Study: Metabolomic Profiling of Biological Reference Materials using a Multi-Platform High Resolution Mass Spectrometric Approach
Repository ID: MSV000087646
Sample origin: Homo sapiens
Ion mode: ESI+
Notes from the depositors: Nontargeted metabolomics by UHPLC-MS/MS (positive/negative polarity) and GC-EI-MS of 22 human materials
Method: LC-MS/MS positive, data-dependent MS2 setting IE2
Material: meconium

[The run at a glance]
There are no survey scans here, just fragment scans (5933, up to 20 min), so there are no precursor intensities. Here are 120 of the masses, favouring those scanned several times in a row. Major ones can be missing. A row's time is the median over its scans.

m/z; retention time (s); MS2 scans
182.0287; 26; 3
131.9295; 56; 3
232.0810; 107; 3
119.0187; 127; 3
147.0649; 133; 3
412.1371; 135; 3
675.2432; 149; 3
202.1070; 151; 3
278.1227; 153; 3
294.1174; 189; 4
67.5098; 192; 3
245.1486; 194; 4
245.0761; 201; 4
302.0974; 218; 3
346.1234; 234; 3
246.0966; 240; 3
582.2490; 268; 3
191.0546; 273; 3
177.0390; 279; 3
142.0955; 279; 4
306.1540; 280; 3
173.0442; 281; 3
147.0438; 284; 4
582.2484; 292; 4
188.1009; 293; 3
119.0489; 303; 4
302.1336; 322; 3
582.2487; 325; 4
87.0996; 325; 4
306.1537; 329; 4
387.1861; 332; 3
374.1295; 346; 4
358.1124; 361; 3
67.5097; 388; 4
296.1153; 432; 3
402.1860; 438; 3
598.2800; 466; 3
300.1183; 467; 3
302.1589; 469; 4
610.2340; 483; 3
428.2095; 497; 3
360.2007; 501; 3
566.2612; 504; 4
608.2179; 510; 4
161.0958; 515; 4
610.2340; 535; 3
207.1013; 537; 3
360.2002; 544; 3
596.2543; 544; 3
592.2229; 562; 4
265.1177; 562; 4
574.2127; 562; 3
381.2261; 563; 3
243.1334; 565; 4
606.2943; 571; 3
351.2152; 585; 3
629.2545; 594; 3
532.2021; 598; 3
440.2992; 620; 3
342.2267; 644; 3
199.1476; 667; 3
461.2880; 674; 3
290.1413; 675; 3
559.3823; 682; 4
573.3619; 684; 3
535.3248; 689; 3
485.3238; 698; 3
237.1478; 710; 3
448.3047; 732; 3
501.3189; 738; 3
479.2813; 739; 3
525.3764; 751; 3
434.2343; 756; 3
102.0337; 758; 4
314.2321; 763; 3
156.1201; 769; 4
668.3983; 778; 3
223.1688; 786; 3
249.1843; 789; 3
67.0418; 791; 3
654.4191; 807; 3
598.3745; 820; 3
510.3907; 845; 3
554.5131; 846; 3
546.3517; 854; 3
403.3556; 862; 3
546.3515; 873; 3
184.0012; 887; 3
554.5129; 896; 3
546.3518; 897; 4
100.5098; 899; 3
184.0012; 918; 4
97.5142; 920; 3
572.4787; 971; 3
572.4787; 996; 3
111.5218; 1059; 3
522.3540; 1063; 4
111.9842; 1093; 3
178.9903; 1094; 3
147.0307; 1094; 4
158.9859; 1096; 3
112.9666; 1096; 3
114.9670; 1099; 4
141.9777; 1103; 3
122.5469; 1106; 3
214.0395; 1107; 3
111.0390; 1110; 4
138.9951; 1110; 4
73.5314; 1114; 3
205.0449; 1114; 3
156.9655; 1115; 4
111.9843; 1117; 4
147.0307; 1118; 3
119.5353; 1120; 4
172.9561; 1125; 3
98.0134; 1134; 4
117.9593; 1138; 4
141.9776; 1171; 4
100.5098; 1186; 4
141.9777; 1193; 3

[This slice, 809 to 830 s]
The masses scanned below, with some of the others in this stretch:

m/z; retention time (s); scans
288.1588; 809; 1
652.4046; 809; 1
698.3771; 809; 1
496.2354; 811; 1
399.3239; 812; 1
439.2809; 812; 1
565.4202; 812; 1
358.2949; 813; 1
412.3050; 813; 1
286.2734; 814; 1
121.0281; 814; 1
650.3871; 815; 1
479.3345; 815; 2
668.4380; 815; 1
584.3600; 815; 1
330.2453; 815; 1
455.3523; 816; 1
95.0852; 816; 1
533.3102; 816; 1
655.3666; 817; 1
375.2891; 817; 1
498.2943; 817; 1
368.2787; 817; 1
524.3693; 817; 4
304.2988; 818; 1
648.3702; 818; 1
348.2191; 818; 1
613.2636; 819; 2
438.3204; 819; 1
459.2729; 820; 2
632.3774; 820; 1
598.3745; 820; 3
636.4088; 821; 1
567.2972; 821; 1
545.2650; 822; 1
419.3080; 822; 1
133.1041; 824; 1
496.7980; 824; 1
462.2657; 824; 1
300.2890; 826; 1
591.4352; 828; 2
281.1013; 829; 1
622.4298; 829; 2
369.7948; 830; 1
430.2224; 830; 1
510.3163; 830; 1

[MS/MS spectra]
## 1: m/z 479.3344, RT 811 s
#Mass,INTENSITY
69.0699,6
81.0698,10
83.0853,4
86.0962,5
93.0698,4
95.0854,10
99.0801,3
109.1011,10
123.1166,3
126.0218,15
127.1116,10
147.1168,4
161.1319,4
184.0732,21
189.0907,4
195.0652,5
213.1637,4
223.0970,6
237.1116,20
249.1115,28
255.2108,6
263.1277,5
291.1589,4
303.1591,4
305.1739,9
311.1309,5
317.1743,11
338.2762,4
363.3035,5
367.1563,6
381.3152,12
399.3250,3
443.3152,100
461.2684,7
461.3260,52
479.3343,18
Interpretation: Level 4: C28H47O6+.
Peak assignments: m/z 479.3343 C28H47O6+ precursor; m/z 461.3260 C28H45O5+ (loss of H2O); m/z 443.3152 C28H43O4+ (loss of 2 H2O); m/z 381.3152 C27H41O+; m/z 363.3035 C27H39+; m/z 305.1739 C18H25O4+; m/z 291.1589 C17H23O4+; m/z 263.1277 C15H19O4+; m/z 255.2108 C19H27+; m/z 249.1115 C14H17O4+; m/z 237.1116 C13H17O4+; m/z 223.0970 C12H15O4+; m/z 195.0652 C10H11O4+; m/z 147.1168 C11H15+; m/z 127.1116 C8H15O+; m/z 109.1011 C8H13+; m/z 95.0854 C7H11+; m/z 83.0853 C6H11+; m/z 81.0698 C6H9+; m/z 69.0699 C5H9+

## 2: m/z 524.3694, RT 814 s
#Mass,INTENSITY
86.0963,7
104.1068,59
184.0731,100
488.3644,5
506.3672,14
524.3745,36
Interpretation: Fragments are those of a lysophosphatidylcholine. Mass fits LPC 18:0, C26H54NO7P, as [M+H]+. The spectrum gives chain length, not branching or attachment site.
Peak assignments: m/z 524.3745 C26H55NO7P+ precursor; m/z 184.0731 C5H15NO4P+; m/z 104.1068 C5H14NO+; m/z 86.0963 C5H12N+

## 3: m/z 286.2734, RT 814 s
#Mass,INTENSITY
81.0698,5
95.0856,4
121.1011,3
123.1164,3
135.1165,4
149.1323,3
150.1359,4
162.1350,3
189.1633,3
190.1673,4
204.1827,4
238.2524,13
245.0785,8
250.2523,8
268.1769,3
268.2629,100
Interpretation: Likely formula C17H35NO2 ([M+H]+, ion C17H36NO2+). Estimated probability 0.95. Class: Organooxygen compounds.
Peak assignments: m/z 268.2629 C17H34NO+ (loss of H2O); m/z 250.2523 C17H32N+ (loss of 2 H2O); m/z 238.2524 C16H32N+ (loss of CH4O2); m/z 81.0698 C6H9+

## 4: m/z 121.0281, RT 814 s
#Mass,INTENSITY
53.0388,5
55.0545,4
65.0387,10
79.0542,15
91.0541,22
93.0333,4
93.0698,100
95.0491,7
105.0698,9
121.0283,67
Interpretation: Composition C7H5O2+; not identified further.

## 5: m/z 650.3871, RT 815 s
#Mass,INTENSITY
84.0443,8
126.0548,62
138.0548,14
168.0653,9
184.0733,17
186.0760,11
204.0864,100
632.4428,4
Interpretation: Composition C35H56NO10+; not identified further. Estimated probability 0.94.
Peak assignments: m/z 204.0864 C8H14NO5+; m/z 186.0760 C8H12NO4+; m/z 168.0653 C8H10NO3+; m/z 138.0548 C7H8NO2+; m/z 126.0548 C6H8NO2+; m/z 84.0443 C4H6NO+

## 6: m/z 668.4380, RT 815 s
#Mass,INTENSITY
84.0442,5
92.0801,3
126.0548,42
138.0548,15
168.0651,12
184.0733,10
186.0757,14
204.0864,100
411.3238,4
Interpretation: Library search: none. Tentative formulas, best first: C36H62NO10+ 0.17. By mass alone: 168.0651 C8H10NO3+, 138.0548 C7H8NO2+, 126.0548 C6H8NO2+, 84.0442 C4H6NO+.

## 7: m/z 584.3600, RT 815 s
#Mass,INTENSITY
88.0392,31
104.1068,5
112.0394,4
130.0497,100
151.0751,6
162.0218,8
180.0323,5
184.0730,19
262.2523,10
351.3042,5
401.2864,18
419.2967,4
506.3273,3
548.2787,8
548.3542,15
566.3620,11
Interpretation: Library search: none. Tentative formulas, best first: C31H54NO7S+ 0.61. Top candidate: [M+H]+ of C31H53NO7S. If C31H54NO7S+: fragment formulas: 401.2864 C26H41OS+, 351.3042 C26H39+, 262.2523 C18H32N+, 180.0323 C5H10NO4S+, 162.0218 C5H8NO3S+, 151.0751 C9H11O2+, 130.0497 C5H8NO3+, 104.1068 C5H14NO+, 88.0392 C3H6NO2+.

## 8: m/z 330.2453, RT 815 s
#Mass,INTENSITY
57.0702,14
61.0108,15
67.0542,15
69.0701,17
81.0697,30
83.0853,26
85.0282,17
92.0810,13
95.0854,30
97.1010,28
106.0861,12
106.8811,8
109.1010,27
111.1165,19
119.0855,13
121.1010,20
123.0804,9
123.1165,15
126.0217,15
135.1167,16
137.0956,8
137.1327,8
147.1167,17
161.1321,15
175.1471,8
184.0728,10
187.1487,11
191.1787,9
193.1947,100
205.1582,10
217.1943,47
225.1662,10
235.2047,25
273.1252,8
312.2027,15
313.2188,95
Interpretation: Tentative composition C18H36NO2S+. Estimated probability 0.53.
Peak assignments: m/z 313.2188 C18H33O2S+ (loss of NH3); m/z 235.2047 C16H27O+; m/z 225.1662 C14H25S+; m/z 217.1943 C16H25+; m/z 193.1947 C14H25+; m/z 191.1787 C14H23+; m/z 175.1471 C13H19+; m/z 161.1321 C12H17+; m/z 147.1167 C11H15+; m/z 137.1327 C10H17+; m/z 137.0956 C9H13O+; m/z 135.1167 C10H15+; m/z 123.1165 C9H15+; m/z 123.0804 C8H11O+; m/z 121.1010 C9H13+; m/z 119.0855 C9H11+; m/z 111.1165 C8H15+; m/z 109.1010 C8H13+; m/z 106.0861 C4H12NO2+; m/z 97.1010 C7H13+; m/z 95.0854 C7H11+; m/z 85.0282 C4H5O2+; m/z 83.0853 C6H11+; m/z 81.0697 C6H9+; m/z 69.0701 C5H9+; m/z 67.0542 C5H7+; m/z 61.0108 C2H5S+; m/z 57.0702 C4H9+

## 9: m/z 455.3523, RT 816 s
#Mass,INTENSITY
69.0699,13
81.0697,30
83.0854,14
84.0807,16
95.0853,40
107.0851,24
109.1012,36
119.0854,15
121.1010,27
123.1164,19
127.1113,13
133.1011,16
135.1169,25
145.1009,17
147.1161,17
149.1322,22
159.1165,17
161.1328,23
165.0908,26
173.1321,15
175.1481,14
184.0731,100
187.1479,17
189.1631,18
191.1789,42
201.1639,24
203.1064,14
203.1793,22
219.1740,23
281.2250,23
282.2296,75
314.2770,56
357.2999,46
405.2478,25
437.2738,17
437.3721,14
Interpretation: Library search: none. No formula scored well. By mass alone: 173.1321 C13H17+, 161.1328 C12H17+, 159.1165 C12H15+, 149.1322 C11H17+, 147.1161 C11H15+, 145.1009 C11H13+, 135.1169 C10H15+, 133.1011 C10H13+, 127.1113 C8H15O+, 123.1164 C9H15+, 121.1010 C9H13+, 119.0854 C9H11+, 109.1012 C8H13+, 107.0851 C8H11+, 95.0853 C7H11+, 84.0807 C5H10N+, 83.0854 C6H11+, 81.0697 C6H9+, 69.0699 C5H9+. Possible markers: 84.0807 (lysine or pipecolate immonium).

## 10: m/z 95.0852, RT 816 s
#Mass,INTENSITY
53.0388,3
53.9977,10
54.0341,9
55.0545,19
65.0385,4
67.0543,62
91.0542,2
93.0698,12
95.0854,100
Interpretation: Composition C7H11+; not identified further. Estimated probability 1.00.
Peak assignments: m/z 95.0854 C7H11+ precursor; m/z 67.0543 C5H7+ (loss of C2H4); m/z 65.0385 C5H5+ (loss of C2H6); m/z 55.0545 C4H7+ (loss of C3H4); m/z 53.0388 C4H5+ (loss of C3H6)

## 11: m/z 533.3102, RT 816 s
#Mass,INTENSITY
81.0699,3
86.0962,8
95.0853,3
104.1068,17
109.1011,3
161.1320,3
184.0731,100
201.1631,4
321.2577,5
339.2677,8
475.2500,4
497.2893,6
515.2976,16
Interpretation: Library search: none. No formula scored well. By mass alone: 104.1068 C5H14NO+, 86.0962 C5H12N+. Possible markers: 104.1068 (choline).

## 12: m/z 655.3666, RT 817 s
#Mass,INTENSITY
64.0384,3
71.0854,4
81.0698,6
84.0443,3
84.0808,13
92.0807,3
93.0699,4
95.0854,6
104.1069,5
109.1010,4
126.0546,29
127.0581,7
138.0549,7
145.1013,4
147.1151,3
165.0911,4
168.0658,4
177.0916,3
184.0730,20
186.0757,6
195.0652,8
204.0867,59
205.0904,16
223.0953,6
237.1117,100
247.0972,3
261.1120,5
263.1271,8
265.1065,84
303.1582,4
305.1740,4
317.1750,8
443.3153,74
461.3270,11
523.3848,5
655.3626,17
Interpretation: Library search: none. No formula scored well. By mass alone: 138.0549 C7H8NO2+, 126.0546 C6H8NO2+, 95.0854 C7H11+, 84.0808 C5H10N+, 81.0698 C6H9+.

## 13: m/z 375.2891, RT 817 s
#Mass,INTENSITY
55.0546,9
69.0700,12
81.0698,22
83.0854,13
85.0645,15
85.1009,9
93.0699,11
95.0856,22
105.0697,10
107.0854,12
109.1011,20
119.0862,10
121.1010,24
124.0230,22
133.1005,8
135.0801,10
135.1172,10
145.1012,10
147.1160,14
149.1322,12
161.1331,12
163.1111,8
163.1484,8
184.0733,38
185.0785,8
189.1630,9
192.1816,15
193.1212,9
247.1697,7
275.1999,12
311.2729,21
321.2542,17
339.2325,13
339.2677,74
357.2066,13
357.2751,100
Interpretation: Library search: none. No formula scored well. Neutral losses: 2 H2O to 339.2677, CH2O2 + H2O to 311.2729. By mass alone: 163.1484 C12H19+, 149.1322 C11H17+, 145.1012 C11H13+, 135.1172 C10H15+, 135.0801 C9H11O+, 133.1005 C10H13+, 121.1010 C9H13+, 109.1011 C8H13+, 107.0854 C8H11+, 105.0697 C8H9+, 95.0856 C7H11+, 93.0699 C7H9+, 85.1009 C6H13+, 85.0645 C5H9O+, 83.0854 C6H11+, 81.0698 C6H9+, 69.0700 C5H9+, 55.0546 C4H7+.

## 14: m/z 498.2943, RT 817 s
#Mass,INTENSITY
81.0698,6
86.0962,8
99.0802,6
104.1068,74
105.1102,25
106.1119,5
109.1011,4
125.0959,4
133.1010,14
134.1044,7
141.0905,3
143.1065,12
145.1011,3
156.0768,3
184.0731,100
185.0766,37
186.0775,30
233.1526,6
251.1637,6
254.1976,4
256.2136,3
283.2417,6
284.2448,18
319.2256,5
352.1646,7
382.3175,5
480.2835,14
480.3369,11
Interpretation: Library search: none. No formula scored well. Neutral losses: H2O to 480.2835. By mass alone: 143.1065 C8H15O2+, 133.1010 C10H13+, 104.1068 C5H14NO+, 99.0802 C6H11O+, 86.0962 C5H12N+, 81.0698 C6H9+. Possible markers: 104.1068 (choline).

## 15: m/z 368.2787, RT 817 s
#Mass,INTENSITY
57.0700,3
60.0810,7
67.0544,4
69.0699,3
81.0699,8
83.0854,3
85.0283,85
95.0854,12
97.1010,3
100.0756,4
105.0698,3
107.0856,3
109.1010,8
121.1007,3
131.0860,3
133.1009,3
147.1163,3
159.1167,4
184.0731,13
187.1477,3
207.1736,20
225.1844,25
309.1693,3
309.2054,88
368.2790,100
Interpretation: CAR 14:2, C21H37NO4, [M+H]+; acylcarnitine by its class-specific fragments. Double-bond position and branching are not determined.
Peak assignments: m/z 368.2790 C21H38NO4+ precursor; m/z 309.2054 C18H29O4+ (loss of C3H9N); m/z 225.1844 C14H25O2+; m/z 207.1736 C14H23O+; m/z 159.1167 C12H15+; m/z 109.1010 C8H13+; m/z 100.0756 C5H10NO+; m/z 95.0854 C7H11+; m/z 85.0283 C4H5O2+; m/z 81.0699 C6H9+; m/z 67.0544 C5H7+; m/z 60.0810 C3H10N+

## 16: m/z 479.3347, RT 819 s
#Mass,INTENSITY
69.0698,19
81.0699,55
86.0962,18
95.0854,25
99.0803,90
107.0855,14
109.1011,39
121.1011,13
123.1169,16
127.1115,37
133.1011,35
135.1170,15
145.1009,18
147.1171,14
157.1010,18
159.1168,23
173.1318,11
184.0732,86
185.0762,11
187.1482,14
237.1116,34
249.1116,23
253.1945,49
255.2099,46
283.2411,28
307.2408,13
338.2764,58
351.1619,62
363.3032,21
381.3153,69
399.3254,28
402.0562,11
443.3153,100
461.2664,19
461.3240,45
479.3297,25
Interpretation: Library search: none. No formula scored well. Neutral losses: H2O to 461.3240, 2 H2O to 443.3153. By mass alone: 173.1318 C13H17+, 159.1168 C12H15+, 157.1010 C12H13+, 147.1171 C11H15+, 145.1009 C11H13+, 135.1170 C10H15+, 133.1011 C10H13+, 127.1115 C8H15O+, 123.1169 C9H15+, 121.1011 C9H13+, 109.1011 C8H13+, 107.0855 C8H11+, 99.0803 C6H11O+, 95.0854 C7H11+, 86.0962 C5H12N+, 81.0699 C6H9+, 69.0698 C5H9+.

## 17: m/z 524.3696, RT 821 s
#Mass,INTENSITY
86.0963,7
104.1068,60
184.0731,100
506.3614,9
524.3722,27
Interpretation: LPC 18:0, C26H54NO7P, [M+H]+; lysophosphatidylcholine by its class-specific fragments. The spectrum gives chain length, not branching or attachment site.
Peak assignments: m/z 524.3722 C26H55NO7P+ precursor; m/z 506.3614 C26H53NO6P+ (loss of H2O); m/z 184.0731 C5H15NO4P+; m/z 104.1068 C5H14NO+; m/z 86.0963 C5H12N+

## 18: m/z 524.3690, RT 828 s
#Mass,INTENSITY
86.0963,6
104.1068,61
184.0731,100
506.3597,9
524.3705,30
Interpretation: Level 3: LPC 18:0 | C26H54NO7P | [M+H]+.
Peak assignments: m/z 524.3705 C26H55NO7P+ precursor; m/z 506.3597 C26H53NO6P+ (loss of H2O); m/z 184.0731 C5H15NO4P+; m/z 104.1068 C5H14NO+; m/z 86.0963 C5H12N+

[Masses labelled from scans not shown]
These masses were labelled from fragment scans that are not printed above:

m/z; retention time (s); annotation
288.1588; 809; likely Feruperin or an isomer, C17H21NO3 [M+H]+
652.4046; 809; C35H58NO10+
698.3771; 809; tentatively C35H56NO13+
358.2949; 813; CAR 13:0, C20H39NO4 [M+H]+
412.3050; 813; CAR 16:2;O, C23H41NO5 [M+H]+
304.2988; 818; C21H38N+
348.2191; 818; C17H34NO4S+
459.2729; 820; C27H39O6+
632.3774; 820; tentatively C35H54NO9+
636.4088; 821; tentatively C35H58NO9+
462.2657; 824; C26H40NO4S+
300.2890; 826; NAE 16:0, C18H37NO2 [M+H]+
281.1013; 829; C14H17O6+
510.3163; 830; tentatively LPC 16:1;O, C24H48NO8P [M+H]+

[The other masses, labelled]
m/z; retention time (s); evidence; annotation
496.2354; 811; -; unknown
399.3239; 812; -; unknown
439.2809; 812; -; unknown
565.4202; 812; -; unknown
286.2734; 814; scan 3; probably C17H35NO2 [M+H]+
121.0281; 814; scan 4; probably C7H5O2+
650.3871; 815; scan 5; C35H56NO10+
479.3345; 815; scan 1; C28H47O6+
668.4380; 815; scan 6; unknown
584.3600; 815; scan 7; unknown
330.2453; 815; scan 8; tentatively C18H36NO2S+
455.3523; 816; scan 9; unknown
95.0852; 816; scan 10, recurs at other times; C7H11+ (perhaps background, or a peak's tail)
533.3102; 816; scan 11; unknown
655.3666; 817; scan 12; unknown
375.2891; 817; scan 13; unknown
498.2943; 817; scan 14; unknown
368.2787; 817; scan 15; CAR 14:2, C21H37NO4 [M+H]+
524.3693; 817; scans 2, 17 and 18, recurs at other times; LPC 18:0, C26H54NO7P [M+H]+ (perhaps background, or a peak's tail)
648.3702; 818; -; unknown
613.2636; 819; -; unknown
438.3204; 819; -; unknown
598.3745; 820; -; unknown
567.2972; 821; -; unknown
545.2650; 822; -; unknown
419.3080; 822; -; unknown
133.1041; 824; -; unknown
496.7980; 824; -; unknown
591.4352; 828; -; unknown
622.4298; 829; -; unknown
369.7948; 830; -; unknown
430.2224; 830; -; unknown